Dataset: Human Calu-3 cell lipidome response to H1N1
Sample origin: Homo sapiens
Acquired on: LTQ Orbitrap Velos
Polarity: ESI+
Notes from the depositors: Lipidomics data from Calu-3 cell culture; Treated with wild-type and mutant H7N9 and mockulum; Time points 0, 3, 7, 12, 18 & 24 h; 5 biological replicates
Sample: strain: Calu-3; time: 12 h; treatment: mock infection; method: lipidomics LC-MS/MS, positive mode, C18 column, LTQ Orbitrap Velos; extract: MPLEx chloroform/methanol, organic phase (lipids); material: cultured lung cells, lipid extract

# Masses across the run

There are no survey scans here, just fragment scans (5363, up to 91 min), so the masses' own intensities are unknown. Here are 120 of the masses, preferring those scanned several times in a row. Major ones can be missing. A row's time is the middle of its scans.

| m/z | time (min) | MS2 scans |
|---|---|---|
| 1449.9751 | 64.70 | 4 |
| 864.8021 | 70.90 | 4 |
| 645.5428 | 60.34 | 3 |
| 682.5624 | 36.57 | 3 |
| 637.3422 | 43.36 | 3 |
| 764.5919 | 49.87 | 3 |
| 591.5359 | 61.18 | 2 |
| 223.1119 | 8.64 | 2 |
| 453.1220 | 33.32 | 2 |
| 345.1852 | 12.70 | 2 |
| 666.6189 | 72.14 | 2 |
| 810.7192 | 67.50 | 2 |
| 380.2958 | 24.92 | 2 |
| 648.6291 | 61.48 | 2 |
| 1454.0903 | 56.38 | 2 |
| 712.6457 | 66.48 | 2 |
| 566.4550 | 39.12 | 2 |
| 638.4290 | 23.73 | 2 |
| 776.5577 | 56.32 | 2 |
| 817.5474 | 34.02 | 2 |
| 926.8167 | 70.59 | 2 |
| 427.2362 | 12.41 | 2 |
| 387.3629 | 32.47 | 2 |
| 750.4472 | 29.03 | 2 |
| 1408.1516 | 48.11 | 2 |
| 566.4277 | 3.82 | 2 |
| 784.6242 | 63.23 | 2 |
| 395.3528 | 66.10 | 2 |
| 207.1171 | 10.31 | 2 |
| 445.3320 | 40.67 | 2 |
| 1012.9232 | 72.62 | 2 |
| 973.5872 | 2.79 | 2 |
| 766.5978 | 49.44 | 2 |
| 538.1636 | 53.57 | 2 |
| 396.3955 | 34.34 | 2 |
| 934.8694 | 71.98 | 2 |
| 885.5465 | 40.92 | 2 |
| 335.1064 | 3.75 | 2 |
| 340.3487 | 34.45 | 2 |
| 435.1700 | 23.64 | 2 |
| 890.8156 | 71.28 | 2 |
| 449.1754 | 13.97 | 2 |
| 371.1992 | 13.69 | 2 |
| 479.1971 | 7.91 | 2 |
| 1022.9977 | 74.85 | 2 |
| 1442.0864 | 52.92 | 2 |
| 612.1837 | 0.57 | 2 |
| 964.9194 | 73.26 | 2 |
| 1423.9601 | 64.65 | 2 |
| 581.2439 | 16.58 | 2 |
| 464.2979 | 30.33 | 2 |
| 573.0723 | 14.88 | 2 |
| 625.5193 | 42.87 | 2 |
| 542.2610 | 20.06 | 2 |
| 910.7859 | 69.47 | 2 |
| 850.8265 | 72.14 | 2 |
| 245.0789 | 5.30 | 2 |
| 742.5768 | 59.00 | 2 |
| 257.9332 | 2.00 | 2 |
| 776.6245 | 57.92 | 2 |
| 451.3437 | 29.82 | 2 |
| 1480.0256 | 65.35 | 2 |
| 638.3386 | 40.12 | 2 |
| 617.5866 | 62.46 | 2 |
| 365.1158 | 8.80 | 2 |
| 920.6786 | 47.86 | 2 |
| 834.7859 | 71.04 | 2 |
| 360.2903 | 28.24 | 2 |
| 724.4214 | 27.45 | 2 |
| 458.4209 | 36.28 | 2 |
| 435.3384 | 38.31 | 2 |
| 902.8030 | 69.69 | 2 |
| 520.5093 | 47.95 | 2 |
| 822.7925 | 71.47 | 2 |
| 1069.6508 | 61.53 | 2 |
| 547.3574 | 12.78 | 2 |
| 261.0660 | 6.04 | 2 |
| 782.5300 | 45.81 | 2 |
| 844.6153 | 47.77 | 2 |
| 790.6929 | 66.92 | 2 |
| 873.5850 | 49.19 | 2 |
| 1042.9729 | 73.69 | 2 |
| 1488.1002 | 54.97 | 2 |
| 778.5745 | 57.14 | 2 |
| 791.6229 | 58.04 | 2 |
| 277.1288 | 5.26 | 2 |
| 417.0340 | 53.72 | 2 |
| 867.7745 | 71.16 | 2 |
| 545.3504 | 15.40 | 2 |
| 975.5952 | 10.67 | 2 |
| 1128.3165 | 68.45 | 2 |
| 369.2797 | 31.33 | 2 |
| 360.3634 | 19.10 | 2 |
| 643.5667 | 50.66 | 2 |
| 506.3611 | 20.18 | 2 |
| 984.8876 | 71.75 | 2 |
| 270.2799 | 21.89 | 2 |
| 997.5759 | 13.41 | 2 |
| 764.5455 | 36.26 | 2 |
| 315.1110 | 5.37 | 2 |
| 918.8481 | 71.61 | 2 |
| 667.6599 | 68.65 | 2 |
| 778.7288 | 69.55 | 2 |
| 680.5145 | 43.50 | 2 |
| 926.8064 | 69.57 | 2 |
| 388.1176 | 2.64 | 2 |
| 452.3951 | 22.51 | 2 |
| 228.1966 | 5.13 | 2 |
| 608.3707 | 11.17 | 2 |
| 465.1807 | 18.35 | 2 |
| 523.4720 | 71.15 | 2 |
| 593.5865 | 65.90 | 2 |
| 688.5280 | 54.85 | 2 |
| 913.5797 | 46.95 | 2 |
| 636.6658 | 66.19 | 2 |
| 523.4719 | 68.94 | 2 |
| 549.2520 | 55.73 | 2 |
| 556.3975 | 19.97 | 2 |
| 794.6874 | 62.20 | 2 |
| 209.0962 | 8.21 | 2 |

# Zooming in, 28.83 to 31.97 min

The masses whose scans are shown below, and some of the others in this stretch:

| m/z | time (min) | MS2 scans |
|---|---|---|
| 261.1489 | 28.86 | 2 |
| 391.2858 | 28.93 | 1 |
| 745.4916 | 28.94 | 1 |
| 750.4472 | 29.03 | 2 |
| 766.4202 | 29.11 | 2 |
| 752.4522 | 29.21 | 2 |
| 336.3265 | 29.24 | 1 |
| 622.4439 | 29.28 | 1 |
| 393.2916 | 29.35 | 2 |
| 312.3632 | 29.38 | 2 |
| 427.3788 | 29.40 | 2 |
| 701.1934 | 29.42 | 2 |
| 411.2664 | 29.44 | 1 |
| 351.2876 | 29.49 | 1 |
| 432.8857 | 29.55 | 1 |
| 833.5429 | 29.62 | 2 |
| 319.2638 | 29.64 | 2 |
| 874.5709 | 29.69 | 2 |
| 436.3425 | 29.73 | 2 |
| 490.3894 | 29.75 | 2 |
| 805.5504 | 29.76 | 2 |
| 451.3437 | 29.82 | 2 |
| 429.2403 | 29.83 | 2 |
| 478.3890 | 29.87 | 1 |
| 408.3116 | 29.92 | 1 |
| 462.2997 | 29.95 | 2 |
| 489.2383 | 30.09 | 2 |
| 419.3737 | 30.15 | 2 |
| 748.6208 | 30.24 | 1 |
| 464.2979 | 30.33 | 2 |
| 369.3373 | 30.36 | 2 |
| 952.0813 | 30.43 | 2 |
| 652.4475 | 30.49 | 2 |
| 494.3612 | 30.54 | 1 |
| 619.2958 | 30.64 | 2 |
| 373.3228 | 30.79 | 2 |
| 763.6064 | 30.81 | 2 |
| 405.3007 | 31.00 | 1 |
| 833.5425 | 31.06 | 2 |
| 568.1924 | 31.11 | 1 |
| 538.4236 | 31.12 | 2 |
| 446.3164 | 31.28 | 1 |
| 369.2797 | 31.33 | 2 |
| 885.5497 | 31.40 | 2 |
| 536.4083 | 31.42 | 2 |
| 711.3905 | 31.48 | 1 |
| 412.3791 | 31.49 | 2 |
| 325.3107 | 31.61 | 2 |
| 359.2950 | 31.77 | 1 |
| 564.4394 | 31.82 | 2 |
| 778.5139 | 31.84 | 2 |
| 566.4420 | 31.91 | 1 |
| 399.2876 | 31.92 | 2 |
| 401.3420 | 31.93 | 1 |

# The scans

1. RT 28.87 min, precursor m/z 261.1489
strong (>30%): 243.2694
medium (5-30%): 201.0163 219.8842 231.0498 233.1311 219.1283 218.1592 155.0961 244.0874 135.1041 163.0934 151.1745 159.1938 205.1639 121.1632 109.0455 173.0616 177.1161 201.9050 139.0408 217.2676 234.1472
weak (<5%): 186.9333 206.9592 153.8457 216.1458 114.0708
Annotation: Tentative composition C16H21O3+. Another ion of the same compound would help confirm this. Some main peaks are unassigned, so the spectrum may be mixed.

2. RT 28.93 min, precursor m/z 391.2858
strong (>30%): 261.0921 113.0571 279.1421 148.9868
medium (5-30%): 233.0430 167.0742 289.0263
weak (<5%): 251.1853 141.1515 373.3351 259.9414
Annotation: Tentative composition C24H39O4+. A better scan would help confirm this. Some main peaks are unassigned, so the spectrum may be mixed.

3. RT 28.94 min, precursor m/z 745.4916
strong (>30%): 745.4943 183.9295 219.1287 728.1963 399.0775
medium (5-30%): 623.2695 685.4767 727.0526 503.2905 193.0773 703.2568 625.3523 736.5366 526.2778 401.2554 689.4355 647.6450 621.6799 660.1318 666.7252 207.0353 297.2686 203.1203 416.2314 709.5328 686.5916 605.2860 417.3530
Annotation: Tentative composition C44H65N4O6+. Another ion of the same compound would help confirm this. Some main peaks are unassigned, so the spectrum may be mixed.

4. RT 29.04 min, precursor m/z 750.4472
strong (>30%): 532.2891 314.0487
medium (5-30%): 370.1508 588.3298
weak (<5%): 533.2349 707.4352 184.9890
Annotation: C44H61N3NaO6+; most likely C44H61N3O6 as [M+Na]+. No structure assigned. A better scan would help confirm this. Estimated probability 0.80.
Chance of each structure for C44H61N3O6 [M+Na]+:
  CC(C)(C)c1cc(Cn2c(=O)n(Cc3cc(C(C)(C)C)c(O)c(C(C)(C)C)c3)c(=O)n(Cc3cc(C(C)(C)C)c(O)c(C(C)(C)C)c3)c2=O)ccc1O, p=0.17
  other, p=0.83
Peak formulas, by exact mass:
  532.2891 = C30H41N2NaO5+•

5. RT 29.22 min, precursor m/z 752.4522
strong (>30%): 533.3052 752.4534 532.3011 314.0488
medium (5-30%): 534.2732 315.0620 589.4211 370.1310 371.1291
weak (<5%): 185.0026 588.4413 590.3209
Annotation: Tentative composition C44H61N3NaO6+. The selected precursor is its M+2 isotope peak. Estimated probability 0.55.

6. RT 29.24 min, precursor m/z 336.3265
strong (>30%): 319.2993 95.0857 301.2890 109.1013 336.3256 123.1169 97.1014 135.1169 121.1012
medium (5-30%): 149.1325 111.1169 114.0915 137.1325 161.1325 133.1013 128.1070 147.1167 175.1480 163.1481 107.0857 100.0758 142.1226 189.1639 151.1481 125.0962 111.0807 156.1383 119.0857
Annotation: A weak lead: FA 22:2 amide, C22H41NO, [M+H]+. Estimated probability 0.63.
Peak formulas, by exact mass:
  336.3256 = C22H42NO+ precursor
  319.2993 = C22H39O+
  301.2890 = C22H37+
  175.1480 = C13H19+
  163.1481 = C12H19+
  161.1325 = C12H17+
  156.1383 = C9H18NO+
  151.1481 = C11H19+
  149.1325 = C11H17+
  147.1167 = C11H15+
  142.1226 = C8H16NO+
  137.1325 = C10H17+
  135.1169 = C10H15+
  133.1013 = C10H13+
  128.1070 = C7H14NO+
  125.0962 = C8H13O+
  123.1169 = C9H15+
  121.1012 = C9H13+
  119.0857 = C9H11+
  114.0915 = C6H12NO+
  111.1169 = C8H15+
  111.0807 = C7H11O+
  109.1013 = C8H13+
  107.0857 = C8H11+
  100.0758 = C5H10NO+
  97.1014 = C7H13+
  95.0857 = C7H11+

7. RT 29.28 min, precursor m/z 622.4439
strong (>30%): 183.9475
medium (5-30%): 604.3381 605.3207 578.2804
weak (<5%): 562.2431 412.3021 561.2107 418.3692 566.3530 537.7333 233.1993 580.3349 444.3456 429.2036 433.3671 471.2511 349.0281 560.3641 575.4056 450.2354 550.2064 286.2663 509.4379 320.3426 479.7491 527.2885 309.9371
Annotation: Tentative composition C32H65NO8P+. A better scan would help confirm this. Some main peaks are unassigned, so the spectrum may be mixed.

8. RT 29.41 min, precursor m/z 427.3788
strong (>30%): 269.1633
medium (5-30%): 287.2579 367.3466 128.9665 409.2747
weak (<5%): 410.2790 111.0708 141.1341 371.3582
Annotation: Composition C26H51O4+; not identified further. A better scan would help confirm this. Some main peaks are unassigned, so the spectrum may be mixed.

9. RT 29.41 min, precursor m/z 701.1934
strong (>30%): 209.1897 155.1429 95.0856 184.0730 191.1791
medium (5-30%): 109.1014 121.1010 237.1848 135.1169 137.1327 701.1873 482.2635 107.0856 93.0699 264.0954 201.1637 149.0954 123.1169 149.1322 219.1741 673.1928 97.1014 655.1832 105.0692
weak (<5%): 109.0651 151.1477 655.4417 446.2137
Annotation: Ion C30H37O19+; neutral C30H36O19, RDBE 13; structure open.
Peak formulas, by exact mass:
  701.1873 = C30H37O19+ precursor
  237.1848 = C15H25O2+
  219.1741 = C15H23O+
  209.1897 = C14H25O+
  201.1637 = C15H21+
  191.1791 = C14H23+
  155.1429 = C10H19O+
  151.1477 = C11H19+
  149.1322 = C11H17+
  149.0954 = C10H13O+
  137.1327 = C10H17+
  135.1169 = C10H15+
  123.1169 = C9H15+
  121.1010 = C9H13+
  109.1014 = C8H13+
  109.0651 = C7H9O+
  107.0856 = C8H11+
  105.0692 = C8H9+
  97.1014 = C7H13+
  95.0856 = C7H11+
  93.0699 = C7H9+

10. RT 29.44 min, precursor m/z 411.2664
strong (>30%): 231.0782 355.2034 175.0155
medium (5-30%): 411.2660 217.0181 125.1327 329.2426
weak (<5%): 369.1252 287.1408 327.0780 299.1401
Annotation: Tentative composition C23H40O4P+. Estimated probability 0.66.
Chance of each structure for C23H39O4P [M+H]+:
  CCCCOP(=O)(OCCCC)Oc1ccc(C2CCC(CCC)CC2)cc1 (in silico), p=0.16
  other, p=0.84
Peak formulas, by exact mass:
  411.2660 = C23H40O4P+ precursor
  355.2034 = C19H32O4P+
  287.1408 = C14H24O4P+
  231.0782 = C10H16O4P+
  175.0155 = C6H8O4P+
  125.1327 = C9H17+

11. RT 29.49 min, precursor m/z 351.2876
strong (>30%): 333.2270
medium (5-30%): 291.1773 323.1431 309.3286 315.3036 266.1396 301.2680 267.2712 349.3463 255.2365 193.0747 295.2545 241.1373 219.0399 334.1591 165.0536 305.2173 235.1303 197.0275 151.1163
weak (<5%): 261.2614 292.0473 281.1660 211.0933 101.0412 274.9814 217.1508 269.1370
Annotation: Tentative composition C20H40NaO3+. A better scan would help confirm this.

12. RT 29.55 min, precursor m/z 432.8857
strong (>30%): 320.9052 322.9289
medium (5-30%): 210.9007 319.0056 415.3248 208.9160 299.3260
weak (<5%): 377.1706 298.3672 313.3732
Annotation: Likely inorganic or metal-containing ion. A better scan would help confirm this. Estimated probability 0.78.

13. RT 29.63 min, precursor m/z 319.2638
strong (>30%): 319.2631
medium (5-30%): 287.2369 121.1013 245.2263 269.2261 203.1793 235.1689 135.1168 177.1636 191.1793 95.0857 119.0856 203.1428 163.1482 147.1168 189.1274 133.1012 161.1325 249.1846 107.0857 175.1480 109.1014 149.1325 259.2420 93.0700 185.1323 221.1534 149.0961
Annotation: C21H34O2, seen as [M+H]+: FA 20:4 methyl ester. The chain is known only by its carbons and double bonds. Class: fatty acid ester.
Peak formulas, by exact mass:
  319.2631 = C21H35O2+ precursor
  287.2369 = C20H31O+
  269.2261 = C20H29+
  259.2420 = C19H31+
  249.1846 = C16H25O2+
  245.2263 = C18H29+
  235.1689 = C15H23O2+
  221.1534 = C14H21O2+
  203.1793 = C15H23+
  203.1428 = C14H19O+
  191.1793 = C14H23+
  189.1274 = C13H17O+
  177.1636 = C13H21+
  175.1480 = C13H19+
  163.1482 = C12H19+
  161.1325 = C12H17+
  149.1325 = C11H17+
  149.0961 = C10H13O+
  147.1168 = C11H15+
  135.1168 = C10H15+
  133.1012 = C10H13+
  121.1013 = C9H13+
  119.0856 = C9H11+
  109.1014 = C8H13+
  107.0857 = C8H11+
  95.0857 = C7H11+
  93.0700 = C7H9+

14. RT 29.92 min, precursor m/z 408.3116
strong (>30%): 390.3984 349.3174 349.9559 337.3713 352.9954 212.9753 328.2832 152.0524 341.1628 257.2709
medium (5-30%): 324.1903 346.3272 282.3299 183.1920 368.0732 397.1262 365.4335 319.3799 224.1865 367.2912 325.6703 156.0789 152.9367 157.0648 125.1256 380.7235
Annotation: Tentative composition C24H42NO4+.

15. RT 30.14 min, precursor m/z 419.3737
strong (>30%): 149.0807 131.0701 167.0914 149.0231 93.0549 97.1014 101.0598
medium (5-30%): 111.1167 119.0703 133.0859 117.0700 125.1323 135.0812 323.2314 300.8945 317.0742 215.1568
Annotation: C24H51O5+; most likely C24H50O5 as [M+H]+. No structure assigned. Estimated probability 0.91. Likely class: Glycerolipids.
Chance of each structure for C24H50O5 [M+H]+:
  CC(C)CCCCCCCCCCCCCCCOCC(O)COCC(O)CO, p=0.17
  CCCCCCC(C)CCCCCCCCCCOCC(O)COCC(O)CO, p=0.10
  3-(2-hydroxy-3-octadecoxypropoxy)propane-1,2-diol, CCCCCCCCCCCCCCCCCCOCC(O)COCC(O)CO, p=0.08
  other, p=0.65
Peak formulas, by exact mass:
  167.0914 = C6H15O5+
  149.0807 = C6H13O4+
  135.0812 = C9H11O+
  131.0701 = C6H11O3+
  125.1323 = C9H17+
  119.0703 = C5H11O3+
  117.0700 = C9H9+
  111.1167 = C8H15+
  101.0598 = C5H9O2+
  97.1014 = C7H13+
  93.0549 = C3H9O3+

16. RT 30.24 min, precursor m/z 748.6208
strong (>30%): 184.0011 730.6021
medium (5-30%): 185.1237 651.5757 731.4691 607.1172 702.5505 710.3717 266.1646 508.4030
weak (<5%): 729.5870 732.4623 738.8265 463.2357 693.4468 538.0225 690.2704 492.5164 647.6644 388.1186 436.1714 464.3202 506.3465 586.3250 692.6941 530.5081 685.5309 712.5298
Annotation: Tentative composition C42H87NO7P+. Estimated probability 0.55.
Peak formulas, by exact mass:
  184.0011 = C3H7NO6P+

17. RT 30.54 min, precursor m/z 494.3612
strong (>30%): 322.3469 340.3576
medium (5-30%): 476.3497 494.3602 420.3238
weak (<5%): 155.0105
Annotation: [M+H]+ of LPE O-20:1, C25H52NO6P. Estimated probability 0.91.
Peak formulas, by exact mass:
  494.3602 = C25H53NO6P+ precursor
  476.3497 = C25H51NO5P+
  420.3238 = C22H47NO4P+
  340.3576 = C22H46NO+
  322.3469 = C22H44N+
  155.0105 = C3H8O5P+

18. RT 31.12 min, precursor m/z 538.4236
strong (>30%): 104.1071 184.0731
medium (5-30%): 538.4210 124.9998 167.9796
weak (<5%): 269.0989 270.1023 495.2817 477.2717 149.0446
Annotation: C28H61NO6P+; most likely C28H60NO6P as [M+H]+. No structure assigned. Estimated probability 0.99.
Peak formulas, by exact mass:
  538.4210 = C28H61NO6P+ precursor
  184.0731 = C5H15NO4P+
  124.9998 = C2H6O4P+
  104.1071 = C5H14NO+

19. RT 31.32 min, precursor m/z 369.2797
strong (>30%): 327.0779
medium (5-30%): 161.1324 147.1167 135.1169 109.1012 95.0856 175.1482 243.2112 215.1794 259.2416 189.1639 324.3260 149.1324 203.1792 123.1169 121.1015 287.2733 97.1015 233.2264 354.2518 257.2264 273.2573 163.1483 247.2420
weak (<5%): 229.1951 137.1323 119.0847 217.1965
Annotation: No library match. No formula scored well. Low-mass fragments fit 163.1483 C12H19+, 161.1324 C12H17+, 149.1324 C11H17+, 147.1167 C11H15+, 135.1169 C10H15+, 123.1169 C9H15+, 121.1015 C9H13+, 109.1012 C8H13+, 97.1015 C7H13+, 95.0856 C7H11+.

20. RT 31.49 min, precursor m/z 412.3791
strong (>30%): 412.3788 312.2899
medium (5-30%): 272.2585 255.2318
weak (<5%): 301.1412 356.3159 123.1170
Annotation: C25H50NO3+; most likely C25H49NO3 as [M+H]+. No structure assigned. Estimated probability 0.88. Likely class: Fatty Acyls.
Chance of each structure for C25H49NO3 [M+H]+:
  CCCCCCCCCCCCCC(=O)OCCN1C(C)(C)CC(O)CC1(C)C (in silico), p=0.18
  other, p=0.82
Peak formulas, by exact mass:
  412.3788 = C25H50NO3+ precursor
  356.3159 = C21H42NO3+
  312.2899 = C19H38NO2+
  272.2585 = C16H34NO2+
  255.2318 = C16H31O2+

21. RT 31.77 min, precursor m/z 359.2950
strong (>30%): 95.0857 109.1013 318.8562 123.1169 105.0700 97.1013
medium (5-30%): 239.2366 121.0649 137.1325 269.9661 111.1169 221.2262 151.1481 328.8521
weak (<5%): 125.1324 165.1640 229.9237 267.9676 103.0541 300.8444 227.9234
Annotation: Composition C24H39O2+; not identified further. Estimated probability 0.99.
Chance of each structure:
  1-Phenyloctadecane-1,3-dione, CCCCCCCCCCCCCCCC(=O)CC(=O)c1ccccc1 as [M+H]+, p=0.13
  [(2R)-2-hydroxy-2-phenylethyl] hexadecanoate, CCCCCCCCCCCCCCCC(=O)OCC(O)c1ccccc1 as [M+H-H2O]+, p=0.04
  (4-ethenylphenyl) hexadecanoate, C=Cc1ccc(OC(=O)CCCCCCCCCCCCCCC)cc1 as [M+H]+, p=0.03
  [(Z)-2-phenylethenyl] hexadecanoate, CCCCCCCCCCCCCCCC(=O)OC=Cc1ccccc1 as [M+H]+ (in silico), p=0.03
  other, p=0.77
Peak formulas, by exact mass:
  239.2366 = C16H31O+
  221.2262 = C16H29+
  165.1640 = C12H21+
  151.1481 = C11H19+
  137.1325 = C10H17+
  125.1324 = C9H17+
  123.1169 = C9H15+
  121.0649 = C8H9O+
  111.1169 = C8H15+
  109.1013 = C8H13+
  105.0700 = C8H9+
  97.1013 = C7H13+
  95.0857 = C7H11+

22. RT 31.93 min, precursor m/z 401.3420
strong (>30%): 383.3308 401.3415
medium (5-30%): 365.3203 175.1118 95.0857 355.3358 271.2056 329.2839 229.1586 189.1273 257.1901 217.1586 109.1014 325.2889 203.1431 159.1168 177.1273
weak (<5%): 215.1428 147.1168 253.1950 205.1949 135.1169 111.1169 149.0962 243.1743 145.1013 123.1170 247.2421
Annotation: Composition C27H45O2+; not identified further. Estimated probability 1.00.
Peak formulas, by exact mass:
  401.3415 = C27H45O2+ precursor
  383.3308 = C27H43O+
  365.3203 = C27H41+
  355.3358 = C26H43+
  329.2839 = C23H37O+
  325.2889 = C24H37+
  271.2056 = C19H27O+
  257.1901 = C18H25O+
  247.2421 = C18H31+
  243.1743 = C17H23O+
  229.1586 = C16H21O+
  217.1586 = C15H21O+
  215.1428 = C15H19O+
  205.1949 = C15H25+
  203.1431 = C14H19O+
  189.1273 = C13H17O+
  177.1273 = C12H17O+
  175.1118 = C12H15O+
  159.1168 = C12H15+
  149.0962 = C10H13O+
  147.1168 = C11H15+
  145.1013 = C11H13+
  135.1169 = C10H15+
  123.1170 = C9H15+
  111.1169 = C8H15+
  109.1014 = C8H13+
  95.0857 = C7H11+

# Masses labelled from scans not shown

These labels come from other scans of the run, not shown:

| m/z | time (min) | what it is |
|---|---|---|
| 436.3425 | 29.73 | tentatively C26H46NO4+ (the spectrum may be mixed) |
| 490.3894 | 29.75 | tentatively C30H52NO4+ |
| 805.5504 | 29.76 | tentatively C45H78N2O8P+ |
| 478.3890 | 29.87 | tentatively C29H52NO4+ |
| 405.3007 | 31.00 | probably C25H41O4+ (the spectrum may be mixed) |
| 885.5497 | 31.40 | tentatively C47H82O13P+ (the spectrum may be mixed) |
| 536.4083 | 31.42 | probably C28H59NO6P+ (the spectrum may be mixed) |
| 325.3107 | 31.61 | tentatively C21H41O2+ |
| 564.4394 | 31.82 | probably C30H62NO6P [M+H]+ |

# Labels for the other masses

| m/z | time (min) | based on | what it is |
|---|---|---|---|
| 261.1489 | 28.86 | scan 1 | tentatively C16H21O3+ (the spectrum may be mixed) |
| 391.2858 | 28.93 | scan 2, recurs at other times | tentatively C24H39O4+ (the spectrum may be mixed) (perhaps background, or a peak's tail) |
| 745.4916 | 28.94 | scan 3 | tentatively C44H65N4O6+ (the spectrum may be mixed) |
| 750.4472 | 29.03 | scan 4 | probably C44H61N3O6 [M+Na]+ |
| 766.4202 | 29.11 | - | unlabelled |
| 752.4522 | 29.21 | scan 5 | perhaps an isotope peak of C44H61N3NaO6+ |
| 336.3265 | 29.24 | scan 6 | tentatively FA 22:2 amide, C22H41NO [M+H]+, usually a lab contaminant |
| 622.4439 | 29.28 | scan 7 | tentatively C32H65NO8P+ (the spectrum may be mixed) |
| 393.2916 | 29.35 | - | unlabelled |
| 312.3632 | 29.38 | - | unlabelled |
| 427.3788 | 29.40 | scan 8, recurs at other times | probably C26H51O4+ (the spectrum may be mixed) (perhaps background, or a peak's tail) |
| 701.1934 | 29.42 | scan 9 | C30H37O19+ |
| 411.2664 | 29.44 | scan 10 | tentatively C23H40O4P+ |
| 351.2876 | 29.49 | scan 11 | tentatively C20H40NaO3+ |
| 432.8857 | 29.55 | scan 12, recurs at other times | probably an inorganic or metal-containing ion (perhaps background, or a peak's tail) |
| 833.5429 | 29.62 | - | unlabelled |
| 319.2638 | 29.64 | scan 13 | putatively FA 20:4 methyl ester, C21H34O2 [M+H]+ |
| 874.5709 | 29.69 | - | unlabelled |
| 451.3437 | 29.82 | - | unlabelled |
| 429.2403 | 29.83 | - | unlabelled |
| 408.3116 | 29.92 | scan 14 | tentatively C24H42NO4+ |
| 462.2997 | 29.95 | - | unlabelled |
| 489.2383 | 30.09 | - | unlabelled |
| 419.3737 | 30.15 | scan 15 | probably C24H50O5 [M+H]+ |
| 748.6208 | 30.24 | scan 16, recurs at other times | tentatively C42H87NO7P+ (perhaps background, or a peak's tail) |
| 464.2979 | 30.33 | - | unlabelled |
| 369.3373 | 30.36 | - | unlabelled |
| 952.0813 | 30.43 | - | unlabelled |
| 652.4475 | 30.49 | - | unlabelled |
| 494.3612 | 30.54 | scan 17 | LPE O-20:1, C25H52NO6P [M+H]+ |
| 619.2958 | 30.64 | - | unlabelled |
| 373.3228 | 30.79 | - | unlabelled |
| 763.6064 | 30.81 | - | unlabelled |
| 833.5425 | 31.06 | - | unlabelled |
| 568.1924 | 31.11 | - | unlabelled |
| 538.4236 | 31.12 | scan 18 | probably C28H60NO6P [M+H]+ |
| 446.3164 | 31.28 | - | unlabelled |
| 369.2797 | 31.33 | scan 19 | unlabelled |
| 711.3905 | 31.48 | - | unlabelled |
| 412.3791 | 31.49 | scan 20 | probably C25H49NO3 [M+H]+ |
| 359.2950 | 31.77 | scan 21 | C24H39O2+ |
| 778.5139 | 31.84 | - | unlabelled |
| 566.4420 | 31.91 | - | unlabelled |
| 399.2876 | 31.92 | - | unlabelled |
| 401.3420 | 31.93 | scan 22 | C27H45O2+ |